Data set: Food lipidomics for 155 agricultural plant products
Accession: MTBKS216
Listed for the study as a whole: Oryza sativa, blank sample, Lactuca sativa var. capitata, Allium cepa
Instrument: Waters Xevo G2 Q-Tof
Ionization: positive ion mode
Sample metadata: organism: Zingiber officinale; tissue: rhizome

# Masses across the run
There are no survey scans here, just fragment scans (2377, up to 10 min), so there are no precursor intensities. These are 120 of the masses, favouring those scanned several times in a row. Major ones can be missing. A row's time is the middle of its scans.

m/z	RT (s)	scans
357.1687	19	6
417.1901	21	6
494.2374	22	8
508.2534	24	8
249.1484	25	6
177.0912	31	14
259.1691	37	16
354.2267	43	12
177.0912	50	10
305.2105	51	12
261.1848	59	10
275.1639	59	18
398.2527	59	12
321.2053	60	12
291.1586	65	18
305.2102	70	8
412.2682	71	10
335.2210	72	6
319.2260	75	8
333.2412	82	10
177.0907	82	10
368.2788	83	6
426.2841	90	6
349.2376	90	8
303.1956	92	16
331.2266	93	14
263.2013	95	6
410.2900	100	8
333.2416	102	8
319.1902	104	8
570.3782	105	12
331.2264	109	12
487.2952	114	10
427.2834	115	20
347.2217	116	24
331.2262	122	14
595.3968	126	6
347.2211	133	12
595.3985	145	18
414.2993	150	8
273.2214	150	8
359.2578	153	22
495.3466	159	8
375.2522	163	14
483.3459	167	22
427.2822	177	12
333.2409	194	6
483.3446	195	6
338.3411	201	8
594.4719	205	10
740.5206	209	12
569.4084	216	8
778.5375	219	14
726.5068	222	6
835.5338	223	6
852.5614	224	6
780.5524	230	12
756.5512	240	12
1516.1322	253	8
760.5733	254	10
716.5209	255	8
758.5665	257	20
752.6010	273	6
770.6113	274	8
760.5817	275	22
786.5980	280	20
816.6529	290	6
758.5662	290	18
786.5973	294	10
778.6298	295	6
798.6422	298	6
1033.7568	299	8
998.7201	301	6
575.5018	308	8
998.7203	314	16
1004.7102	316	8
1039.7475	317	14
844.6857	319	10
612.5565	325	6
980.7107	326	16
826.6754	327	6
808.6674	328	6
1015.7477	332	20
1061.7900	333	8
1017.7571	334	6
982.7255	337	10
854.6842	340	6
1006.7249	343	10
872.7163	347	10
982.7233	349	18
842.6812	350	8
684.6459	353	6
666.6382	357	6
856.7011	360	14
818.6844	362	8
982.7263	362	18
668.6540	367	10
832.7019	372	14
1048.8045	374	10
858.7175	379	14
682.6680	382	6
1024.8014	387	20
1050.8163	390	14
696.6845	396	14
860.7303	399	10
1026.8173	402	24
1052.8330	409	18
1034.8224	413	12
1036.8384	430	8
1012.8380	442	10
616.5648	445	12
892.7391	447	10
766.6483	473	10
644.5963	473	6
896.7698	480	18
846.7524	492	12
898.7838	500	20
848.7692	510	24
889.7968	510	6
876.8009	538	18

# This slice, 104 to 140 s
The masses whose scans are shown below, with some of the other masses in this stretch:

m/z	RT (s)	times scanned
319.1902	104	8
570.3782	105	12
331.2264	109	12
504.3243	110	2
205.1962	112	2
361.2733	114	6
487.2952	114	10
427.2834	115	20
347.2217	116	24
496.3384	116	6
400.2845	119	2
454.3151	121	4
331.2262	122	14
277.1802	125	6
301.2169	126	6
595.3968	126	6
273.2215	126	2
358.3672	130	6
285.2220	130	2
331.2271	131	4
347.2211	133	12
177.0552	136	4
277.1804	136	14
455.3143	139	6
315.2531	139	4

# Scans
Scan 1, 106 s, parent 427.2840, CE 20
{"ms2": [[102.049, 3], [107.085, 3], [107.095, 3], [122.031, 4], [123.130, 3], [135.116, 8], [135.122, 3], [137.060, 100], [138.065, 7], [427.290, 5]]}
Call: Ion formula probably C27H39O4+. This spectrum alone may not be enough to confirm it.
Annotated peaks:
- 135.116 C10H15+
- 137.060 C8H9O2+

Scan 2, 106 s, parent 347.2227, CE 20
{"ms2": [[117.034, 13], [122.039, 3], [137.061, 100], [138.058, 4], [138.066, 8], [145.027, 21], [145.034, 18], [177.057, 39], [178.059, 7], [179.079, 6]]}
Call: [M+H]+ of C21H30O4, probably [10]-Dehydrogingerdione, CCCCCCCCCC(=O)CC(=O)C=Cc1ccc(O)c(OC)c1.
Ranked candidates for C21H30O4 [M+H]+:
- [10]-Dehydrogingerdione, CCCCCCCCCC(=O)CC(=O)C=Cc1ccc(O)c(OC)c1 0.70
- other 0.30
Annotated peaks:
- 117.034 C8H5O+
- 137.061 C8H9O2+
- 145.027 C9H5O2+

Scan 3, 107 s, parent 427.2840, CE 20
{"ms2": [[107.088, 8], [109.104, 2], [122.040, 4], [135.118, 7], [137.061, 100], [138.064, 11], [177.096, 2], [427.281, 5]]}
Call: Ion formula probably C27H39O4+. This spectrum alone may not be enough to confirm it.
Annotated peaks:
- 135.118 C10H15+
- 137.061 C8H9O2+
- 427.281 C27H39O4+ precursor

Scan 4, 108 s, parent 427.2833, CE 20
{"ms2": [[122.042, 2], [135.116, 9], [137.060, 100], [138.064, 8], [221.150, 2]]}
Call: Ion formula C27H39O4+; adduct and structure open.
Annotated peaks:
- 135.116 C10H15+
- 137.060 C8H9O2+

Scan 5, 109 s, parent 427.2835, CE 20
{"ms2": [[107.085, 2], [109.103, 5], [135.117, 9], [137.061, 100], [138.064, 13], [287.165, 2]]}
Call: Ion formula C27H39O4+; adduct and structure open.
Annotated peaks:
- 135.117 C10H15+
- 137.061 C8H9O2+

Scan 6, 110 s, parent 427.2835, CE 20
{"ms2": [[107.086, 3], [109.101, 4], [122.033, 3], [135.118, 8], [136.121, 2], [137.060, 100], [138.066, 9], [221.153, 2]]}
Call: Ion formula C27H39O4+; adduct and structure open.
Annotated peaks:
- 135.118 C10H15+
- 137.060 C8H9O2+

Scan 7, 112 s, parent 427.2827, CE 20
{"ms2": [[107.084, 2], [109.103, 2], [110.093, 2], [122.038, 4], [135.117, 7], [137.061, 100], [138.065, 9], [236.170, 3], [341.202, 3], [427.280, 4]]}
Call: Ion formula C27H39O4+; adduct and structure open.
Annotated peaks:
- 135.117 C10H15+
- 137.061 C8H9O2+
- 427.280 C27H39O4+ precursor

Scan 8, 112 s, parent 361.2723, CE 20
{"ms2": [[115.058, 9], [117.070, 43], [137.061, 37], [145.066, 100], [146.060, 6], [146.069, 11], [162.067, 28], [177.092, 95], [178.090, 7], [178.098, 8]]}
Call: [M+H-H2O]+ of C23H38O4; a weak lead is 5-ethoxy-1-(4-hydroxy-3-methoxyphenyl)tetradecan-3-one, CCCCCCCCCC(CC(=O)CCc1ccc(O)c(OC)c1)OCC or something close to it.
Annotated peaks:
- 117.070 C9H9+
- 137.061 C8H9O2+
- 145.066 C10H9O+
- 177.092 C11H13O2+

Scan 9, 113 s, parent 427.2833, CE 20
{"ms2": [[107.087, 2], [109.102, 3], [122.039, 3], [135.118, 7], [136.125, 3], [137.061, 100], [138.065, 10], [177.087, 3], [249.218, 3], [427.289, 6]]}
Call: Ion formula C27H39O4+; adduct and structure open.
Annotated peaks:
- 135.118 C10H15+
- 137.061 C8H9O2+
- 427.289 C27H39O4+ precursor

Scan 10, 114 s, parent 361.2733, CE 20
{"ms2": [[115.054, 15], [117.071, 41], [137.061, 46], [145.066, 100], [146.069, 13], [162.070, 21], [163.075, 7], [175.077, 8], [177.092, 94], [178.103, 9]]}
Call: Ion formula C23H37O3+; adduct and structure open. Likely class: Phenols.
Annotated peaks:
- 115.054 C9H7+
- 117.071 C9H9+
- 137.061 C8H9O2+
- 145.066 C10H9O+
- 177.092 C11H13O2+

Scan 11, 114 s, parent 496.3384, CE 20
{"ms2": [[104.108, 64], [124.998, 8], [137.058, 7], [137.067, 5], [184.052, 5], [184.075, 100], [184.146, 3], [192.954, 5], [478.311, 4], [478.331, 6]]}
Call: LPC 16:0, C24H50NO7P, [M+H]+; lysophosphatidylcholine by its class-specific fragments.
Annotated peaks:
- 104.108 C5H14NO+
- 124.998 C2H6O4P+
- 137.058 C8H9O2+
- 478.331 C24H49NO6P+ (loss of H2O)

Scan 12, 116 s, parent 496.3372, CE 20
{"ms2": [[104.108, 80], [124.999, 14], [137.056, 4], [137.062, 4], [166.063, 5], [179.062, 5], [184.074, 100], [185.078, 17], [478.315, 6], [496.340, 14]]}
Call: Level 3: LPC 16:0 | C24H50NO7P | [M+H]+.
Annotated peaks:
- 104.108 C5H14NO+
- 124.999 C2H6O4P+
- 166.063 C5H13NO3P+
- 496.340 C24H51NO7P+ precursor

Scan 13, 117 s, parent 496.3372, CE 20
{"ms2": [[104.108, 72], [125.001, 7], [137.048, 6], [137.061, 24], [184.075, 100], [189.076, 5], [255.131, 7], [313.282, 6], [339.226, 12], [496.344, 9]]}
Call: lysophosphatidylcholine; LPC 16:0; C24H50NO7P; [M+H]+. The spectrum gives chain length, not branching or attachment site.
Annotated peaks:
- 104.108 C5H14NO+
- 125.001 C2H6O4P+
- 137.061 C8H9O2+
- 496.344 C24H51NO7P+ precursor

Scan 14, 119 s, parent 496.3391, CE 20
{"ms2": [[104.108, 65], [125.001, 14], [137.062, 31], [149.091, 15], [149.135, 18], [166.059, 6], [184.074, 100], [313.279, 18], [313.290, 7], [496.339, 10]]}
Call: Level 3: LPC 16:0 | C24H50NO7P | [M+H]+. Branching and the place of the chain on the backbone are not determined.
Annotated peaks:
- 104.108 C5H14NO+
- 125.001 C2H6O4P+
- 313.290 C23H37+
- 496.339 C24H51NO7P+ precursor

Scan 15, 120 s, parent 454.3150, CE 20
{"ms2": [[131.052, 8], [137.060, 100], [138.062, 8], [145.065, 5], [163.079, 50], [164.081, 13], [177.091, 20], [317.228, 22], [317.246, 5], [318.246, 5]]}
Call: Ion formula C25H44NO6+; adduct and structure open.
Annotated peaks:
- 137.060 C8H9O2+
- 145.065 C10H9O+
- 177.091 C11H13O2+
- 317.246 C21H33O2+

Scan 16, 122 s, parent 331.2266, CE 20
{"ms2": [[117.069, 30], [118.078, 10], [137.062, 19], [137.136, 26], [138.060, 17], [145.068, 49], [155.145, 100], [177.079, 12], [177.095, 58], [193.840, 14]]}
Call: Ion formula probably C21H31O3+. This scan alone may not settle the call. Some main peaks are unassigned, so the spectrum may be mixed.

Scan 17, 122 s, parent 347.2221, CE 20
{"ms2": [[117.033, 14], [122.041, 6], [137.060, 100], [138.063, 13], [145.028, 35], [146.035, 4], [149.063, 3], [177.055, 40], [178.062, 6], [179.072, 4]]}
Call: [M+H]+ of C21H30O4, probably [10]-Dehydrogingerdione, CCCCCCCCCC(=O)CC(=O)C=Cc1ccc(O)c(OC)c1.
Ranked candidates for C21H30O4 [M+H]+:
- [10]-Dehydrogingerdione, CCCCCCCCCC(=O)CC(=O)C=Cc1ccc(O)c(OC)c1 0.71
- other 0.29
Annotated peaks:
- 117.033 C8H5O+
- 137.060 C8H9O2+
- 145.028 C9H5O2+
- 177.055 C10H9O3+ feruloyl acylium

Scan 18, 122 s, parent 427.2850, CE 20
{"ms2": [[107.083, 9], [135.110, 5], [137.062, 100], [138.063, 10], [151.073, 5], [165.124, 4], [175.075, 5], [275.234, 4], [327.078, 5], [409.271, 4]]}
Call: Ion formula probably C27H39O4+. Some main peaks are unassigned, so the spectrum may be mixed.

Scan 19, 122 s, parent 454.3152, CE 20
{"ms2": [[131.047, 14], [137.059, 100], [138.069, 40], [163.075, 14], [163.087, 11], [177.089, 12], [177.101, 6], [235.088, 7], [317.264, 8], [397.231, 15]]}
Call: Ion formula C25H44NO6+; adduct and structure open. This scan alone may not settle the call.
Annotated peaks:
- 137.059 C8H9O2+
- 163.075 C10H11O2+

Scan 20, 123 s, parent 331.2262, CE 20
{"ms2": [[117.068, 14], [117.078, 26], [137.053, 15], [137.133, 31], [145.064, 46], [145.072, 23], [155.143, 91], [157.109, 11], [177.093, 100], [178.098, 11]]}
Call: Ion formula probably C21H31O3+. This scan alone may not settle the call. Some main peaks are unassigned, so the spectrum may be mixed.

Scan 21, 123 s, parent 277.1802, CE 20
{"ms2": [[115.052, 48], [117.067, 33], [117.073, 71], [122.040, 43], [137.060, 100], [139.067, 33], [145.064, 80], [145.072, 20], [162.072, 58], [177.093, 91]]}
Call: Ion formula C17H25O3+; adduct and structure open. Some main peaks are unassigned, so the spectrum may be mixed.

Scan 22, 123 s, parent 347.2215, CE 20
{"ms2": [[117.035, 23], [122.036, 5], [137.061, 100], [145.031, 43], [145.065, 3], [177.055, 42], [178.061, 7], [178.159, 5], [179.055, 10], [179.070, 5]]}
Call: Ion formula C21H31O4+; adduct and structure open. This scan alone may not settle the call. Some main peaks are unassigned, so the spectrum may be mixed.

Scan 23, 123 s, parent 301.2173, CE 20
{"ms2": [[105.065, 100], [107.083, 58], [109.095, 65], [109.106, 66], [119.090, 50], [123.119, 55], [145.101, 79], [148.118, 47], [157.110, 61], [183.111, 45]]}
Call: Ion formula C20H29O2+; adduct and structure open. This scan alone may not settle the call. Some main peaks are unassigned, so the spectrum may be mixed.

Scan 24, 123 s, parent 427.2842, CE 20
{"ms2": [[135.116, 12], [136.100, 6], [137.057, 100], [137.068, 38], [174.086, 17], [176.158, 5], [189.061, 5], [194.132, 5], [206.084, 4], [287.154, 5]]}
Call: Ion formula probably C27H39O4+. This scan alone may not settle the call. Some main peaks are unassigned, so the spectrum may be mixed.

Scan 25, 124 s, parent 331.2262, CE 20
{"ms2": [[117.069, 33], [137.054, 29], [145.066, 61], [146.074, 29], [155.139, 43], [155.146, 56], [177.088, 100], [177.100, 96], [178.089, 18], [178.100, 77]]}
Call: Ion formula probably C21H31O3+. Some main peaks are unassigned, so the spectrum may be mixed.

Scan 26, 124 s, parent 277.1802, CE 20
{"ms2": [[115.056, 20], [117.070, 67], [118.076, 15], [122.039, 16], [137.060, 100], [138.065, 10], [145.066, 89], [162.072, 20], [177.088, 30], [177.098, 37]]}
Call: [M+H-H2O]+ of C17H26O4; a weak lead is 6-Gingerol, CCCCCC(O)CC(=O)CCc1ccc(O)c(OC)c1 or something close to it. This scan alone may not settle the call.
Ranked candidates for C17H26O4 [M+H-H2O]+:
- 6-Gingerol, CCCCCC(O)CC(=O)CCc1ccc(O)c(OC)c1 0.38
- other 0.62
Annotated peaks:
- 117.070 C9H9+
- 137.060 C8H9O2+
- 145.066 C10H9O+

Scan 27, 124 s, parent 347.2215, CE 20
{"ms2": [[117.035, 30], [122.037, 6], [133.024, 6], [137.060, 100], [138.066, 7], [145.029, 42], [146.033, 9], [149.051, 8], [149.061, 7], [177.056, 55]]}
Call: [M+H]+ of C21H30O4, probably [10]-Dehydrogingerdione, CCCCCCCCCC(=O)CC(=O)C=Cc1ccc(O)c(OC)c1.
Ranked candidates for C21H30O4 [M+H]+:
- [10]-Dehydrogingerdione, CCCCCCCCCC(=O)CC(=O)C=Cc1ccc(O)c(OC)c1 0.71
- other 0.29
Annotated peaks:
- 117.035 C8H5O+
- 137.060 C8H9O2+
- 145.029 C9H5O2+
- 177.056 C10H9O3+ feruloyl acylium

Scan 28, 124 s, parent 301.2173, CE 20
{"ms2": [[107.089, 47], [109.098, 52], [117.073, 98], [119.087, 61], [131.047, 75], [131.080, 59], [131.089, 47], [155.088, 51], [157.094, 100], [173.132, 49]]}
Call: Ion formula probably C20H29O2+. This scan alone may not settle the call. Some main peaks are unassigned, so the spectrum may be mixed.

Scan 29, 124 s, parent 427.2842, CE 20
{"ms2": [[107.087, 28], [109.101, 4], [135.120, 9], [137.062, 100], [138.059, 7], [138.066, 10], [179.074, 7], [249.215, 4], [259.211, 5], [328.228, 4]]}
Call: Ion formula probably C27H39O4+. This scan alone may not settle the call. Some main peaks are unassigned, so the spectrum may be mixed.

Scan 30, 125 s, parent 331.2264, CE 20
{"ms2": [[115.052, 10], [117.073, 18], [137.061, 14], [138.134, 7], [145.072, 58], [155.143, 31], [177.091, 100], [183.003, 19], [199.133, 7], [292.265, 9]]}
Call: Ion formula probably C21H31O3+.
Ranked candidates for C21H32O4 [M+H-H2O]+:
- 5-hydroxy-1-(4-hydroxy-3-methoxyphenyl)tetradec-8-en-3-one, CCCCCC=CCCC(O)CC(=O)CCc1ccc(O)c(OC)c1 0.10
- other 0.90
Annotated peaks:
- 137.061 C8H9O2+
- 155.143 C10H19O+
- 177.091 C11H13O2+
- 199.133 C11H19O3+

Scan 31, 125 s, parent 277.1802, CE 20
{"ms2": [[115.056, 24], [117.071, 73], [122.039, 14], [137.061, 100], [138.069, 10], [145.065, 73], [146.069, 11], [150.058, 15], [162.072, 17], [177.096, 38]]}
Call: Ion formula C17H25O3+; adduct and structure open. This scan alone may not settle the call. Some main peaks are unassigned, so the spectrum may be mixed.

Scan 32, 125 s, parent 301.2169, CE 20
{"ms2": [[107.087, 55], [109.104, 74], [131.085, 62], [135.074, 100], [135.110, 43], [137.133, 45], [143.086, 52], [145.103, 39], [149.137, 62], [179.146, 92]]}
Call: Ion formula C20H29O2+; adduct and structure open. This scan alone may not settle the call. Some main peaks are unassigned, so the spectrum may be mixed.

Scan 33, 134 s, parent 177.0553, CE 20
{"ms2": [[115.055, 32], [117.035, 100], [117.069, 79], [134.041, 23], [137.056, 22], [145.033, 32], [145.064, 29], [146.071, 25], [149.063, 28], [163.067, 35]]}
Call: Ion formula probably C10H9O3+.

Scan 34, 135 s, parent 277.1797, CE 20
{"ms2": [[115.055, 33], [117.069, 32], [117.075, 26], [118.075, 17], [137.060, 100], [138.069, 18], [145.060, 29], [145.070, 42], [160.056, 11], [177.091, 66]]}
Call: Ion formula C17H25O3+; adduct and structure open.
Ranked candidates for C17H26O4 [M+H-H2O]+:
- 6-Gingerol, CCCCCC(O)CC(=O)CCc1ccc(O)c(OC)c1 0.46
- other 0.54
Annotated peaks:
- 115.055 C9H7+
- 117.069 C9H9+
- 137.060 C8H9O2+
- 177.091 C11H13O2+

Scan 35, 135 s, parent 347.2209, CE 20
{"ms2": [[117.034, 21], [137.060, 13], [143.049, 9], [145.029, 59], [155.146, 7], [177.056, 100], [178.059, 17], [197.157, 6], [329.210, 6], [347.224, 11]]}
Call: [M+H]+ of C21H30O4, probably CCCCCCCCCC(=O)C=C(O)C=Cc1ccc(O)c(OC)c1.
Ranked candidates for C21H30O4 [M+H]+:
- CCCCCCCCCC(=O)C=C(O)C=Cc1ccc(O)c(OC)c1 0.74
- other 0.26
Annotated peaks:
- 117.034 C8H5O+
- 137.060 C8H9O2+
- 143.049 C10H7O+
- 145.029 C9H5O2+
- 177.056 C10H9O3+
- 329.210 C21H29O3+ (loss of H2O)
- 347.224 C21H31O4+ precursor

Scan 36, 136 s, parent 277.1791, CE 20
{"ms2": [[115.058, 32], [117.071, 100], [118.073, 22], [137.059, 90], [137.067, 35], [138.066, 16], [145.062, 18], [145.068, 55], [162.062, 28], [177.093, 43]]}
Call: Ion formula C17H25O3+; adduct and structure open. Some main peaks are unassigned, so the spectrum may be mixed.

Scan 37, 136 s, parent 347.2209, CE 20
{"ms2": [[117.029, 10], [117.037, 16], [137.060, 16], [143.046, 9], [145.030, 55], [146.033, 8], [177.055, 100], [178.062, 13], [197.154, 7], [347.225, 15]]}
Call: [M+H]+ of C21H30O4, probably CCCCCCCCCC(=O)C=C(O)C=Cc1ccc(O)c(OC)c1.
Ranked candidates for C21H30O4 [M+H]+:
- CCCCCCCCCC(=O)C=C(O)C=Cc1ccc(O)c(OC)c1 0.73
- other 0.27
Annotated peaks:
- 137.060 C8H9O2+
- 145.030 C9H5O2+
- 177.055 C10H9O3+
- 197.154 C12H21O2+
- 347.225 C21H31O4+ precursor

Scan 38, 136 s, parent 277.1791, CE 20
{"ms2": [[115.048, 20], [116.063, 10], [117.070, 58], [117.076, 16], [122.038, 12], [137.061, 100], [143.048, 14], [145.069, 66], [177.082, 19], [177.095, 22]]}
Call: Ion formula C17H25O3+; adduct and structure open. This scan alone may not settle the call. Some main peaks are unassigned, so the spectrum may be mixed.

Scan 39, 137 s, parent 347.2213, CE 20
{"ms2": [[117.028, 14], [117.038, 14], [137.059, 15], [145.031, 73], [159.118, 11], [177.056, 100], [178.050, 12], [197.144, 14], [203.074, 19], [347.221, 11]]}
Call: Ion formula probably C21H31O4+. This scan alone may not settle the call. Some main peaks are unassigned, so the spectrum may be mixed.

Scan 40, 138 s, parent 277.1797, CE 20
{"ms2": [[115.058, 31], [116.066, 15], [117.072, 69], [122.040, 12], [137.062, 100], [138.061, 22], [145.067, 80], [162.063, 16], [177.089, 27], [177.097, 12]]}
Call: Ion formula C17H25O3+; adduct and structure open. This scan alone may not settle the call. Some main peaks are unassigned, so the spectrum may be mixed.

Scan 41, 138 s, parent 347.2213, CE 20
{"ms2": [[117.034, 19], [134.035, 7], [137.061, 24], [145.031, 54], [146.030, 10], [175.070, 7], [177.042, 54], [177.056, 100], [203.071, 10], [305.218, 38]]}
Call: Ion C21H31O4+, likely [M+H]+ of C21H30O4; structure open. Some main peaks are unassigned, so the spectrum may be mixed.

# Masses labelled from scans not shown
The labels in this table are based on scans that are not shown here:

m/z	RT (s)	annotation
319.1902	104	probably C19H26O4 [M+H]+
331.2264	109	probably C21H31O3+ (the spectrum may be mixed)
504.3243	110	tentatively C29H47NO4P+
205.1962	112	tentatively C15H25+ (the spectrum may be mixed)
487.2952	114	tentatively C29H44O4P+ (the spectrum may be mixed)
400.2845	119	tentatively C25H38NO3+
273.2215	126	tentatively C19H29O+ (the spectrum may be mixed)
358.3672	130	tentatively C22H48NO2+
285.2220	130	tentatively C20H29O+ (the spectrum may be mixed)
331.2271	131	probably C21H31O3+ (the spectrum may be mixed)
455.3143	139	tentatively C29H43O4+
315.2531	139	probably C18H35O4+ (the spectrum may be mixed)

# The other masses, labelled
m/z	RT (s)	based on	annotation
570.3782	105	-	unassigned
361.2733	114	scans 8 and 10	tentatively 5-ethoxy-1-(4-hydroxy-3-methoxyphenyl)tetradecan-3-one or an isomer, C23H38O4 [M+H-H2O]+
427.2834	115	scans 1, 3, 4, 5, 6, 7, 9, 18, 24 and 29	tentatively C27H39O4+
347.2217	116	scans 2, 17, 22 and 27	likely [10]-Dehydrogingerdione, C21H30O4 [M+H]+
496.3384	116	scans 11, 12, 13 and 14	LPC 16:0, C24H50NO7P [M+H]+
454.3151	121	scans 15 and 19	C25H44NO6+
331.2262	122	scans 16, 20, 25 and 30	tentatively C21H31O3+ (the spectrum may be mixed)
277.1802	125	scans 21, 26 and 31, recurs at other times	tentatively 6-Gingerol or an isomer, C17H26O4 [M+H-H2O]+ (perhaps background, or a peak's tail)
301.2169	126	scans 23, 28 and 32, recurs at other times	probably C20H29O2+ (the spectrum may be mixed) (perhaps background, or a peak's tail)
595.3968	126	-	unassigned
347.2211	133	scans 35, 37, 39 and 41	likely CCCCCCCCCC(=O)C=C(O)C=Cc1ccc(O)c(OC)c1, C21H30O4 [M+H]+
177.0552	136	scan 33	tentatively C10H9O3+
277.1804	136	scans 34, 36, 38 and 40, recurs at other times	C17H25O3+ (perhaps background, or a peak's tail)